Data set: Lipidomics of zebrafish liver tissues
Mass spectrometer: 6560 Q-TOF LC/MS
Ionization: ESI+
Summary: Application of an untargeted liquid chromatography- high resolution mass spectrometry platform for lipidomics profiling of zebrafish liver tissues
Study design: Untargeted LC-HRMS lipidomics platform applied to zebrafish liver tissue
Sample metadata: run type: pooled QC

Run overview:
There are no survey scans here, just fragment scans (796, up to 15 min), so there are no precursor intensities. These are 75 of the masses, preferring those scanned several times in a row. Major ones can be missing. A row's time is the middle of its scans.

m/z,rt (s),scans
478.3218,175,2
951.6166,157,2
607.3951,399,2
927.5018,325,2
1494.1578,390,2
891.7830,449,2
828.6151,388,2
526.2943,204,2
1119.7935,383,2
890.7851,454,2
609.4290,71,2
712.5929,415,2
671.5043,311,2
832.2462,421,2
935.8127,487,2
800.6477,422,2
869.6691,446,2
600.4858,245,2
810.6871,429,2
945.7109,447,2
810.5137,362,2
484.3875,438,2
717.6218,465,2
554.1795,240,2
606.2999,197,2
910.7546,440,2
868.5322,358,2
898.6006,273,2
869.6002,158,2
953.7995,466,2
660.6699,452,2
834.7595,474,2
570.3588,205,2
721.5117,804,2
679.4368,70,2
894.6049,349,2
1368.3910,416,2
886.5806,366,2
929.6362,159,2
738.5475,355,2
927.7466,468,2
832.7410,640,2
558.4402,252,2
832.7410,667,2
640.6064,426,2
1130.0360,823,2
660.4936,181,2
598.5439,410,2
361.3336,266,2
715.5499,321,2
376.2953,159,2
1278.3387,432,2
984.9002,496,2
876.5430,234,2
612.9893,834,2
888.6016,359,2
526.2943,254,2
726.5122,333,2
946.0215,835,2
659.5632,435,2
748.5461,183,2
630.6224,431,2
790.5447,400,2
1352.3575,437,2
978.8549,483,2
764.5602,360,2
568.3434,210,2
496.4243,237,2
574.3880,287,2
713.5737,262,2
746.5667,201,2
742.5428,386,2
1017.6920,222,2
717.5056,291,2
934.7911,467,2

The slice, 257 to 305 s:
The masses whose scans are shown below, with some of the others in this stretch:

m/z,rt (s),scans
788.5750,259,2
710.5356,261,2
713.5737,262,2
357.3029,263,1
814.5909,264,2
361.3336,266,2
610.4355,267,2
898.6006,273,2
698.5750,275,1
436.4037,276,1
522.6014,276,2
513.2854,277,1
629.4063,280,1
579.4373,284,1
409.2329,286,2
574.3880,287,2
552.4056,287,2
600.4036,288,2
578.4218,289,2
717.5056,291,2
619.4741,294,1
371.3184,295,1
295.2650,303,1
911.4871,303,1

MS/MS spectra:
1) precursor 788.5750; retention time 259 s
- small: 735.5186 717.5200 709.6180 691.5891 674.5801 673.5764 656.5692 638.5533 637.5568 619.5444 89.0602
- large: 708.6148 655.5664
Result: Neutral losses: SO3 to 708.6148. By mass alone: 89.0602 C4H9O2+.

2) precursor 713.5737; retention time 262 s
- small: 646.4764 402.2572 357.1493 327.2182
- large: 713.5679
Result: Ion formula probably C43H78NaO6+. Another ion of the same compound would help confirm this.

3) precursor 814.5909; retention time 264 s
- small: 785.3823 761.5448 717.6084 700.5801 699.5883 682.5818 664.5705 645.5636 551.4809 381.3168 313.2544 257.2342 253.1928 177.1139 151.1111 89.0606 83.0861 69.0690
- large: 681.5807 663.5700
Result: By mass alone: 89.0606 C4H9O2+, 69.0690 C5H9+.

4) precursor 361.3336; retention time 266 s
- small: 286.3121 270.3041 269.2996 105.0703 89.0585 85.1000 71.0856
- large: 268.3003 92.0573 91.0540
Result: C21H45O4+; most likely C21H44O4 as [M+H]+. No structure assigned. This scan alone may not settle the call. Estimated probability 0.74.
Fragment ions:
  105.0703 C8H9+
  91.0540 C7H7+
  85.1000 C6H13+
  71.0856 C5H11+
Chance of each structure for C21H44O4 [M+H]+:
  2-[2-(2-pentadecoxyethoxy)ethoxy]ethanol, CCCCCCCCCCCCCCCOCCOCCOCCO (0.24)
  not listed (0.76)

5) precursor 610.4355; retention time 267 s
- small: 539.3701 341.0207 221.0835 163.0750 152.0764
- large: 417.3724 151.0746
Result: Ion formula probably C34H60NO8+. Estimated probability 0.71. Class: Prenol lipids.
Fragment ions:
  539.3701 C34H51O5+
  417.3724 C28H49O2+
  221.0835 C15H11NO+•
  163.0750 C10H11O2+
  151.0746 C9H11O2+

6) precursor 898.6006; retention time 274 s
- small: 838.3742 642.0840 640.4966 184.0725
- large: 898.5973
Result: Probably PC 44:10;O, C52H84NO9P, as [M+H]+. Estimated probability 0.80.
Fragment ions:
  898.5973 C52H85NO9P+ precursor
  184.0725 C5H15NO4P+

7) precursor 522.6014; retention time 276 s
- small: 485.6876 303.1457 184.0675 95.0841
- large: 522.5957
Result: Ion formula probably C36H76N+.

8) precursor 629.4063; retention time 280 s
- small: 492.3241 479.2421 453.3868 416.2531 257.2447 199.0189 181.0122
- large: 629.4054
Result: Ion formula probably C35H58NaO8+. Estimated probability 0.51.
Fragment ions:
  629.4054 C35H58NaO8+ precursor
  492.3241 C32H44O4+•
  181.0122 C8H5O5+

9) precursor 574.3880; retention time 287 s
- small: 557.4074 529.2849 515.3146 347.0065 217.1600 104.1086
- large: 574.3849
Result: Ion formula C28H58NNaO7P+; adduct and structure open. This scan alone may not settle the call.

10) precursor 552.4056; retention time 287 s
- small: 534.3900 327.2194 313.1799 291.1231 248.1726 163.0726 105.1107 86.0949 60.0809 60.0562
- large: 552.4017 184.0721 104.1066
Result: [M+H]+ of LPC 20:0, C28H58NO7P (rule-based lipid annotation).
Fragment ions:
  552.4017 C28H59NO7P+ precursor
  534.3900 C28H57NO6P+ (loss of H2O)
  184.0721 C5H15NO4P+
  104.1066 C5H14NO+
  60.0809 C3H10N+

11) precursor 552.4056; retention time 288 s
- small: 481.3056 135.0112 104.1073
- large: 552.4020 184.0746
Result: C28H59NO7P+; most likely C28H58NO7P as [M+H]+. No structure assigned. Estimated probability 0.89. Class: Glycerophospholipids.
Fragment ions:
  552.4020 C28H59NO7P+ precursor
  104.1073 C5H14NO+

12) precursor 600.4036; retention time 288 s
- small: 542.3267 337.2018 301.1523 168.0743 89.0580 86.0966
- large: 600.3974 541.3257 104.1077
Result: C30H60NNaO7P+; most likely C30H60NO7P as [M+Na]+. No structure assigned. Estimated probability 0.94. Class: Glycerophospholipids.
Fragment ions:
  600.3974 C30H60NNaO7P+ precursor
  541.3257 C27H51NaO7P+ (loss of C3H9N)
  301.1523 C13H27NaO4P+
  104.1077 C5H14NO+
  86.0966 C5H12N+

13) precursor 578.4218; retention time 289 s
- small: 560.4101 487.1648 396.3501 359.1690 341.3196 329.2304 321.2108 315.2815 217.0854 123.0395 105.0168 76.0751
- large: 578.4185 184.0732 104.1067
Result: Comes out with scan 12, and the two masses fit one molecule, C30H60NO7P, as [M+Na]+ there and [M+H]+ here. Fragments are those of a lysophosphatidylcholine. Mass fits LPC 22:1, C30H60NO7P, as [M+H]+.
Fragment ions:
  578.4185 C30H61NO7P+ precursor
  560.4101 C30H59NO6P+ (loss of H2O)
  217.0854 C13H13O3+
  184.0732 C5H15NO4P+
  104.1067 C5H14NO+
  76.0751 C3H10NO+

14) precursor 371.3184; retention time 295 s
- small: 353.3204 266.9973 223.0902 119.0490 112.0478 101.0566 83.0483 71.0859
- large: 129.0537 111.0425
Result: C22H42O4, seen as [M+H]+. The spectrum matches Di(2-ethylhexyl) adipate, CCCCC(CC)COC(=O)CCCCC(=O)OCC(CC)CCCC (MSI level 2). Belongs to Fatty Acyls.
Fragment ions:
  129.0537 C6H9O3+
  83.0483 C5H7O+
  71.0859 C5H11+

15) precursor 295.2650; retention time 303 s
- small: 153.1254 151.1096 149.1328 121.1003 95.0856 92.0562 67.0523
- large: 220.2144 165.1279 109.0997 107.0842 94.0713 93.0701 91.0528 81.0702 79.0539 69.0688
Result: Ion formula C19H35O2+; adduct and structure open. Estimated probability 0.92.
Fragment ions:
  165.1279 C11H17O+
  149.1328 C11H17+
  121.1003 C9H13+
  95.0856 C7H11+
  93.0701 C7H9+
  81.0702 C6H9+
  79.0539 C6H7+
  69.0688 C5H9+

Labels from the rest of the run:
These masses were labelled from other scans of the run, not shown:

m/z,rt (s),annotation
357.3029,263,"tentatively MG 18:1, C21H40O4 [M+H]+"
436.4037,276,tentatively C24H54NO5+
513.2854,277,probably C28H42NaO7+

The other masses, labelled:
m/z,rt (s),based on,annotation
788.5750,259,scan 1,not assigned
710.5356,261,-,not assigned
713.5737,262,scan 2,tentatively C43H78NaO6+
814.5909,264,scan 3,not assigned
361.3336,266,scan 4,probably C21H44O4 [M+H]+
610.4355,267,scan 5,tentatively C34H60NO8+
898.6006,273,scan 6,"likely PC 44:10;O, C52H84NO9P [M+H]+"
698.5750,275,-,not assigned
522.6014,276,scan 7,tentatively C36H76N+
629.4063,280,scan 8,tentatively C35H58NaO8+
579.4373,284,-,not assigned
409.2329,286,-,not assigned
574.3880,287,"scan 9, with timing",probably [M+Na]+ of the molecule that gives 552.4056 (LPC 20:0)
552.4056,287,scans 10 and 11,"LPC 20:0, C28H58NO7P [M+H]+"
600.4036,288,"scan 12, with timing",probably [M+Na]+ of the molecule that gives 578.4218 (LPC 22:1)
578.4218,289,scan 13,"LPC 22:1, C30H60NO7P [M+H]+"
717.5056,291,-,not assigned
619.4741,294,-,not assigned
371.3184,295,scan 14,"putatively Di(2-ethylhexyl) adipate, C22H42O4 [M+H]+, usually a lab contaminant"
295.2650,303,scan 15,C19H35O2+
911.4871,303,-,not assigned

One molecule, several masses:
- At 287 s, 2 masses probably come from one molecule, LPC 20:0 (C28H58NO7P): 552.4056 [M+H]+ and 574.3880 [M+Na]+.
- At 289 s, 2 masses probably come from one molecule, LPC 22:1 (C30H60NO7P): 578.4218 [M+H]+ and 600.4036 [M+Na]+.